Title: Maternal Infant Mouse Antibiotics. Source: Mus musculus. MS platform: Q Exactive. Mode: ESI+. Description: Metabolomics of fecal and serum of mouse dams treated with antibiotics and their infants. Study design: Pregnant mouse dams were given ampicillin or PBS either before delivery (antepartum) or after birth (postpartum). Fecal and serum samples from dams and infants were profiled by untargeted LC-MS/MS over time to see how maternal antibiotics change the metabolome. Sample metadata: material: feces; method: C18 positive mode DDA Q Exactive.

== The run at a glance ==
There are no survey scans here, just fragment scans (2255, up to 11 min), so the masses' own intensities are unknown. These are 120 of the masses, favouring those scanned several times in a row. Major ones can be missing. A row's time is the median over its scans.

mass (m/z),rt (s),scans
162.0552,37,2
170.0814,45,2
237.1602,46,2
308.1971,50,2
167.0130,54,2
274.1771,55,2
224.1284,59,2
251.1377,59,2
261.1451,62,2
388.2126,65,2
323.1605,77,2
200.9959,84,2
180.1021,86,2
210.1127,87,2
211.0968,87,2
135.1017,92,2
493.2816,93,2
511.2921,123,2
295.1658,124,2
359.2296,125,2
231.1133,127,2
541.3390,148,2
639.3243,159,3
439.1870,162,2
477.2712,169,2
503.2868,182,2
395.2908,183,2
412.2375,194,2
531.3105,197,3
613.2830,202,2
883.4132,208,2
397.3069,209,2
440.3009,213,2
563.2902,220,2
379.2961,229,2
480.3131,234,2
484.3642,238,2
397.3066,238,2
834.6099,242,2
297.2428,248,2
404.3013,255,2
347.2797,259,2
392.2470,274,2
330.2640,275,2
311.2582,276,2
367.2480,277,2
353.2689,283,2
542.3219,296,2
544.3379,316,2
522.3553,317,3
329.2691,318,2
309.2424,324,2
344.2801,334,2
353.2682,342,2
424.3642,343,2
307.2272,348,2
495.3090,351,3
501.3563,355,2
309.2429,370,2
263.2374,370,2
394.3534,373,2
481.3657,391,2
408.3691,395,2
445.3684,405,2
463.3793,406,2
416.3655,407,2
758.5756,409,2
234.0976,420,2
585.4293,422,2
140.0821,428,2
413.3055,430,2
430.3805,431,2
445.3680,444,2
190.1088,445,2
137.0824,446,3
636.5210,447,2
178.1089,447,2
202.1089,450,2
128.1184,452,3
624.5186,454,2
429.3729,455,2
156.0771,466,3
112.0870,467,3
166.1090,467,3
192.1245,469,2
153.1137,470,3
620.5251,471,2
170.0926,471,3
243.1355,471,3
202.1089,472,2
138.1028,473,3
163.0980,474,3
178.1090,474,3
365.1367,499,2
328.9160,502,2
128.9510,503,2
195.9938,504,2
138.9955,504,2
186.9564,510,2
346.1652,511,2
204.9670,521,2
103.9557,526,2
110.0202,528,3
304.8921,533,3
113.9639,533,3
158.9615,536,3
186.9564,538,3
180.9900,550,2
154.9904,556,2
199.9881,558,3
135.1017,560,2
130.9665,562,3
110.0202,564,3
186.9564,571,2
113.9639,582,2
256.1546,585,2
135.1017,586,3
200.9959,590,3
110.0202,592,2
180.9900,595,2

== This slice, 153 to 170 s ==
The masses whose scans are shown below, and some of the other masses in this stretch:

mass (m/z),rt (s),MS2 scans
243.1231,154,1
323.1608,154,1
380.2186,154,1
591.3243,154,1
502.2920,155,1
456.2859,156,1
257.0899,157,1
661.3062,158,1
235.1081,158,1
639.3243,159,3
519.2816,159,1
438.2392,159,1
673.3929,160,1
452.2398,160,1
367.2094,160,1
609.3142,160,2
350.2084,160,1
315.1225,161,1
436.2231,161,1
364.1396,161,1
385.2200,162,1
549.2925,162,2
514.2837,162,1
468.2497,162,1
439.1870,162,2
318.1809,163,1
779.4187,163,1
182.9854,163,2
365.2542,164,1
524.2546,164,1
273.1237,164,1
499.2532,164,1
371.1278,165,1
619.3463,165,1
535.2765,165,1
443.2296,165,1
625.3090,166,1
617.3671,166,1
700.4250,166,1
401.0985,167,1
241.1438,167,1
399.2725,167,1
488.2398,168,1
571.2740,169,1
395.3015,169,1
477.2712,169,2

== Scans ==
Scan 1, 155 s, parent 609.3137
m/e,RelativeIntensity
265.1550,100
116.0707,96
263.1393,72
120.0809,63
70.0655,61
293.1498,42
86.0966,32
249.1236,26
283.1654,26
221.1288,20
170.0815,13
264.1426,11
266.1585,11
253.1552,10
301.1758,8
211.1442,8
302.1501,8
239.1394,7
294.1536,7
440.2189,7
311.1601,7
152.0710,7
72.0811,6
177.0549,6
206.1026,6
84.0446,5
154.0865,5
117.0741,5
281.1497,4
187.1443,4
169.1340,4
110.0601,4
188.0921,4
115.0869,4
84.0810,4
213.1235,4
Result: C29H45N4O10+; most likely C29H44N4O10 as [M+H]+. No structure assigned. Class: Carboxylic acids and derivatives.

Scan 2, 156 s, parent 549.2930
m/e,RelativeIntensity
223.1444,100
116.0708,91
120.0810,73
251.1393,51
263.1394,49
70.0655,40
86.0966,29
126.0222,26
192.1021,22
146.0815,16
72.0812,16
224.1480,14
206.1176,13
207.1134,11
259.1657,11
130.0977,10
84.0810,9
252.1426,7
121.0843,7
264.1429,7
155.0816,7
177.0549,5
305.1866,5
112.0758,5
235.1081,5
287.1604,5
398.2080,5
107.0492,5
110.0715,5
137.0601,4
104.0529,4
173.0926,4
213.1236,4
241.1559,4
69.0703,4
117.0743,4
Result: Ion formula probably C27H41N4O8+.

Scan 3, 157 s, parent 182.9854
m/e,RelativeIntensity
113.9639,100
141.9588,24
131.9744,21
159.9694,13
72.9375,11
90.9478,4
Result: Likely inorganic or metal-containing ion.

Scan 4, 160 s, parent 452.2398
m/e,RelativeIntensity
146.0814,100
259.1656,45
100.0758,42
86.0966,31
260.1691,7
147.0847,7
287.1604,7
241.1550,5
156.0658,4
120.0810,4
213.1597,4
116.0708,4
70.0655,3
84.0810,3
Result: C22H34N3O7+; most likely C22H33N3O7 as [M+H]+. No structure assigned. Class: Carboxylic acids and derivatives.

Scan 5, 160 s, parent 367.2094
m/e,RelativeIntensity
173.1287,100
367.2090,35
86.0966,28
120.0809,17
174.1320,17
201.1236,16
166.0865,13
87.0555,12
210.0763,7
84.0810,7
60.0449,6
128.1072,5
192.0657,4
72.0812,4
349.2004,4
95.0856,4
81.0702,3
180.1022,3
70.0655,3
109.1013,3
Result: Fragments with one fitting formula: 173.1287 C8H17N2O2+, 166.0865 C9H12NO2+, 120.0809 C8H10N+, 87.0555 C3H7N2O+, 86.0966 C5H12N+. Formula candidates: C16H27N6O4+ 0.86. The first would be C16H26N6O4 as [M+H]+. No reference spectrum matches.

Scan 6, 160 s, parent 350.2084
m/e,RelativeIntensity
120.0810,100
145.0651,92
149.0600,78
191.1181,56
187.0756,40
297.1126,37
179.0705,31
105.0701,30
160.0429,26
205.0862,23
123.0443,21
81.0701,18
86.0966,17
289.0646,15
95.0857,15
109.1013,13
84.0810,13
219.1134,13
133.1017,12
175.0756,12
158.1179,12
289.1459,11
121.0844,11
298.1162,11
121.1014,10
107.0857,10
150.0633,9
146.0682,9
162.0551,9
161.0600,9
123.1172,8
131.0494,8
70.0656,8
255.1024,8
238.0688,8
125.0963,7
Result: [M+H]+ of C18H27N3O4; a weak lead is Ile-Ala-Phe, CCC(C)C(N)C(=O)NC(C)C(=O)NC(Cc1ccccc1)C(=O)O or something close to it. This scan alone may not settle the call.

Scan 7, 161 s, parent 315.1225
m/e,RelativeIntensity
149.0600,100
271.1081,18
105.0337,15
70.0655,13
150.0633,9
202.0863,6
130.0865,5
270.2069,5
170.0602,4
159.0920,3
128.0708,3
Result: Fragments with one fitting formula: 130.0865 C6H12NO2+, 70.0655 C4H8N+. No confident formula. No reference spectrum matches.

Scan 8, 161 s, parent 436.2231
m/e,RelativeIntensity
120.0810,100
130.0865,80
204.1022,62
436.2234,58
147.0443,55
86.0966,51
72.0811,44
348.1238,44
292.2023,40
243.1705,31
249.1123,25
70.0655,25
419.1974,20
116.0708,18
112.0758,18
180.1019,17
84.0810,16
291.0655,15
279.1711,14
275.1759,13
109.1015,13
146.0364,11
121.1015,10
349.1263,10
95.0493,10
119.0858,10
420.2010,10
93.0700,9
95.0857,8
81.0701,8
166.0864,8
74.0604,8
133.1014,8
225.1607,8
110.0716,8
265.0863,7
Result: Mass differences fit NH3 to 419.1974. Ion formula probably C25H30N3O4+. This scan alone may not settle the call.

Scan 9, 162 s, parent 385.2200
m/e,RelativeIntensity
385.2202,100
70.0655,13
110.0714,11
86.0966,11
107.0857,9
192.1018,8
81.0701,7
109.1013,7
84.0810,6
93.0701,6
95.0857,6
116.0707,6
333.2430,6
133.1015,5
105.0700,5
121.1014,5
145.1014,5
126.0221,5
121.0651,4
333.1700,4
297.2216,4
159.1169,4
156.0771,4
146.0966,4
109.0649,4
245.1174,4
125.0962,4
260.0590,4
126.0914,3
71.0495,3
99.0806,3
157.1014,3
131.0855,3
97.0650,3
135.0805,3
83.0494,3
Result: Fragments with one fitting formula: 110.0714 C5H8N3+, 107.0857 C8H11+, 86.0966 C5H12N+, 81.0701 C6H9+, 70.0655 C4H8N+. Formula candidates: C16H29N6O5+ 0.27. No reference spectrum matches.

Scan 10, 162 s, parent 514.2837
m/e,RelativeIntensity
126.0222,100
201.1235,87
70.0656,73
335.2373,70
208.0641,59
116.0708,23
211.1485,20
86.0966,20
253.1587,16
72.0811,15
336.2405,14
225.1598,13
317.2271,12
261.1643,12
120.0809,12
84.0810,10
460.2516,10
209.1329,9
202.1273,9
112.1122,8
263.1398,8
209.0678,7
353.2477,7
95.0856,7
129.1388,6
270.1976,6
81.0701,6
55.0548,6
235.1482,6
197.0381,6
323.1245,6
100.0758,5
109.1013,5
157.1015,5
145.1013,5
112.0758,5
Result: Composition C26H44NO7S+; not identified further. Class: Steroids and steroid derivatives. This scan alone may not settle the call.

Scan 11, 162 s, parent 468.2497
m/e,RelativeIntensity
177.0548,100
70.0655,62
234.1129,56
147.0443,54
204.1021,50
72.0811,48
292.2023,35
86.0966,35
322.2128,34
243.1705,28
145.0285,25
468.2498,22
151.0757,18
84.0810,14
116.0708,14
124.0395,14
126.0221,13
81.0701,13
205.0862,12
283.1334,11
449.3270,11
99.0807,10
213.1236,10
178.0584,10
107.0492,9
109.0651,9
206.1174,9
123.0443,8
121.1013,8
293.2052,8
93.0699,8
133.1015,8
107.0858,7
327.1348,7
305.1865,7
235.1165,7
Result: C26H34N3O5+; most likely C26H33N3O5 as [M+H]+. No structure assigned.
Chance of each structure for C26H33N3O5 [M+H]+: COc1cc(C=CC(=O)N(CCCCN)CCCNC(=O)C=Cc2ccc(O)cc2)ccc1O 6% | COc1cc(C=CC(=O)NCCCN(CCCCN)C(=O)C=Cc2ccc(O)cc2)ccc1O 5% | COc1cc(C=CC(=O)N(CCCN)CCCCNC(=O)C=Cc2ccc(O)cc2)ccc1O 4% | COc1cc(C=CC(=O)NCCCNCCCCNC(=O)C=Cc2ccc(O)cc2)ccc1O 4% | none of these 81%

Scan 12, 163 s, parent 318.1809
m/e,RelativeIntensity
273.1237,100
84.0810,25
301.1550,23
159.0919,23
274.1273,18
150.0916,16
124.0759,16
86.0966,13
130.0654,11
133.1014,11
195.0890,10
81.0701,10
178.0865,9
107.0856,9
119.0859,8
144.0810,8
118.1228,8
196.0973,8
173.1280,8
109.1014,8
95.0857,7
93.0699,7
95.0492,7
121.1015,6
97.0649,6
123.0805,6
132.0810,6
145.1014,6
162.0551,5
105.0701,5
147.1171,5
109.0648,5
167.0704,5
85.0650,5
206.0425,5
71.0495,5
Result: Mass differences fit NH3 to 301.1550, C2H7N to 273.1237. Ion formula probably C17H24N3O3+.

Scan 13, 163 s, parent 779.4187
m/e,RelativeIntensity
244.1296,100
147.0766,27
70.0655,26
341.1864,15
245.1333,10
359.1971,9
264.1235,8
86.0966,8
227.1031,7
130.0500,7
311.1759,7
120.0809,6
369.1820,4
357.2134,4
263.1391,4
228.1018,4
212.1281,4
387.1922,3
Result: Fragments with one fitting formula: 147.0766 C5H11N2O3+, 130.0500 C5H8NO3+, 120.0809 C8H10N+, 86.0966 C5H12N+, 70.0655 C4H8N+. No confident formula. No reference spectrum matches.

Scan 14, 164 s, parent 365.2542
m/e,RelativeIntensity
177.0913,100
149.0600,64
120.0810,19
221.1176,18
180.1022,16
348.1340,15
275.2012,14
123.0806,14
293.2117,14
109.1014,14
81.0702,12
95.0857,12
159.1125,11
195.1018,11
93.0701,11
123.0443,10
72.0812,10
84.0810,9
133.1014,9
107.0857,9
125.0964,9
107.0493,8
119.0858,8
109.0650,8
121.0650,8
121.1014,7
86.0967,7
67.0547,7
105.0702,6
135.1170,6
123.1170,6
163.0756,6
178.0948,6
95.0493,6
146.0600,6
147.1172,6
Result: Fragments with one fitting formula: 123.0806 C8H11O+, 120.0810 C8H10N+, 109.1014 C8H13+, 95.0857 C7H11+, 81.0702 C6H9+. Formula candidates: C18H37O7+ 0.20. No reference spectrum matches.

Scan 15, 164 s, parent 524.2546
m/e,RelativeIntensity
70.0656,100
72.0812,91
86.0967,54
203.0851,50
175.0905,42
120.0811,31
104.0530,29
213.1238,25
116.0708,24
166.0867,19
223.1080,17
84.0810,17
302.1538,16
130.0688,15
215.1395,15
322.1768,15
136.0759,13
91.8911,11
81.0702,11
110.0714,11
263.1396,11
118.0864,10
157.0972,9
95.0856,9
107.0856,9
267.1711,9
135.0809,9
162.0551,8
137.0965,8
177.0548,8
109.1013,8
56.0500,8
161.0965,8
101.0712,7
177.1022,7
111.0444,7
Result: Fragments with one fitting formula: 120.0811 C8H10N+, 116.0708 C5H10NO2+, 86.0967 C5H12N+, 72.0812 C4H10N+, 70.0656 C4H8N+. Formula candidates: C24H38N5O6S+ 0.16. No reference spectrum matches.

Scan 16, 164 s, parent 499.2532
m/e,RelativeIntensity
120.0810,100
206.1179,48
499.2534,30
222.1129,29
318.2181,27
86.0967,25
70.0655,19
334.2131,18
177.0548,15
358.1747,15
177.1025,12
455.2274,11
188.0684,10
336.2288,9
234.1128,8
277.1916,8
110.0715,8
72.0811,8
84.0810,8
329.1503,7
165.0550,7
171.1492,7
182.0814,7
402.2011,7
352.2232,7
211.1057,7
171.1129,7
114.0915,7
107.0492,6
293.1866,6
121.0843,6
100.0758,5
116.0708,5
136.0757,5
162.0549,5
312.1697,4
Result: C24H36N4NaO6+; most likely C24H36N4O6 as [M+Na]+. No structure assigned. This scan alone may not settle the call.

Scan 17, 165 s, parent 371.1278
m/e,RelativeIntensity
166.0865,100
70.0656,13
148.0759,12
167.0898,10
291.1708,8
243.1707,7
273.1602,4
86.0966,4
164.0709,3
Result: Fragments with one fitting formula: 166.0865 C9H12NO2+, 70.0656 C4H8N+. Formula candidates: C16H23N2O6S+ 0.63. The first would be C16H22N2O6S as [M+H]+. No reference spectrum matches.

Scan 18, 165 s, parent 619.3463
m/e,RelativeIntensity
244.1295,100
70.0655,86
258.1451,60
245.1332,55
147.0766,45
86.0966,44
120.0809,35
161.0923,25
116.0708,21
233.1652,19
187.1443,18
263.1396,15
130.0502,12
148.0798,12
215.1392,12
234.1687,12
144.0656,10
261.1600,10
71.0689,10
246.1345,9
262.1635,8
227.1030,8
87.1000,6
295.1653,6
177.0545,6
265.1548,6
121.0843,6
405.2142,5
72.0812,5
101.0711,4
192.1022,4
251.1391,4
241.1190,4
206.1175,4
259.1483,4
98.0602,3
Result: Ion formula probably C30H47N6O8+. This spectrum alone may not be enough to confirm it.

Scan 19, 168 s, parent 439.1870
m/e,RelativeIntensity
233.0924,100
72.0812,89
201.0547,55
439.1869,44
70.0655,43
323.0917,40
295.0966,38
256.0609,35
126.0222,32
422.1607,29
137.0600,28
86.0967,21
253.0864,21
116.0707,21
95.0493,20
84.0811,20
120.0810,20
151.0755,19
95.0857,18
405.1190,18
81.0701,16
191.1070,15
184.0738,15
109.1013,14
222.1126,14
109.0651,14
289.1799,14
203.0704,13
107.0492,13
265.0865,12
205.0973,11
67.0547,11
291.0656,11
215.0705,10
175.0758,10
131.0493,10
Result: Ion formula probably C24H27N2O6+.

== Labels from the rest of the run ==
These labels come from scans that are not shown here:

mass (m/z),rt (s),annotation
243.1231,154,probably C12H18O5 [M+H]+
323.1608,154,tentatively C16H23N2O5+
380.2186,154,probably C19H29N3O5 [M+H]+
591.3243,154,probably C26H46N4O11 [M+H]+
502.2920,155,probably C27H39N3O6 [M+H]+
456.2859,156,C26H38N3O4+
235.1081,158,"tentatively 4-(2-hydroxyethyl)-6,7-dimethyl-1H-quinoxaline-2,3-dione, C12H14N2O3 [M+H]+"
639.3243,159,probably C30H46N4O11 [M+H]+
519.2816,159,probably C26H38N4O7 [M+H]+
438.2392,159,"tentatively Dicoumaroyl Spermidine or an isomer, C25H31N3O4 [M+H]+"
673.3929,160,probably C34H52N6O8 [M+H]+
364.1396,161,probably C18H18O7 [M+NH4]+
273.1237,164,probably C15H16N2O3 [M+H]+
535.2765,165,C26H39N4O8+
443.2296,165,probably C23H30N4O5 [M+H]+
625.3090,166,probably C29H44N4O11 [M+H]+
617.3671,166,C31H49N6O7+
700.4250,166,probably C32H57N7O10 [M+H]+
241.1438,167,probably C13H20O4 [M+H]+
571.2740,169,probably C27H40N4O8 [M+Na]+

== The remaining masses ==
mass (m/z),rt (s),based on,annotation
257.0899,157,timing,probably [M+Na]+ of the molecule that gives 235.1081 (C12H14N2O3)
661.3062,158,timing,probably [M+Na]+ of the molecule that gives 639.3243 (C30H46N4O11)
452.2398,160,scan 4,probably C22H33N3O7 [M+H]+
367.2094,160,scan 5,unknown
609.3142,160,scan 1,probably C29H44N4O10 [M+H]+
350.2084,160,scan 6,"tentatively Ile-Ala-Phe or an isomer, C18H27N3O4 [M+H]+"
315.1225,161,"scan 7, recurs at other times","unknown (perhaps background, or a peak's tail)"
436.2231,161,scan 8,tentatively C25H30N3O4+
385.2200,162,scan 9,unknown
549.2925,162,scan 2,tentatively C27H41N4O8+
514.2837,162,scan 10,probably C26H44NO7S+
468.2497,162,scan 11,probably C26H33N3O5 [M+H]+
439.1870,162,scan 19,tentatively C24H27N2O6+
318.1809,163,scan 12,tentatively C17H24N3O3+
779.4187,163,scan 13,unknown
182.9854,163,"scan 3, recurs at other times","probably an inorganic or metal-containing ion (perhaps background, or a peak's tail)"
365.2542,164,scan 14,unknown
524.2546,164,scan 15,unknown
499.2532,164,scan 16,probably C24H36N4O6 [M+Na]+
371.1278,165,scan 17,unknown
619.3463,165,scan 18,tentatively C30H47N6O8+
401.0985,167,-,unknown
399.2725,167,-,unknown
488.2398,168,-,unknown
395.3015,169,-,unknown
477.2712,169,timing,probably [M+H]+ of the molecule that gives 499.2532 (C24H36N4O6)

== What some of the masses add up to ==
- At 158 s, 2 masses probably come from one molecule, tentatively 4-(2-hydroxyethyl)-6,7-dimethyl-1H-quinoxaline-2,3-dione (C12H14N2O3): 235.1081 [M+H]+ and 257.0899 [M+Na]+.
- At 159 s, 2 masses probably come from one molecule, C30H46N4O11: 639.3243 [M+H]+ and 661.3062 [M+Na]+.
- At 164 s, 2 masses probably come from one molecule, C24H36N4O6: 499.2532 [M+Na]+ and 477.2712 [M+H]+.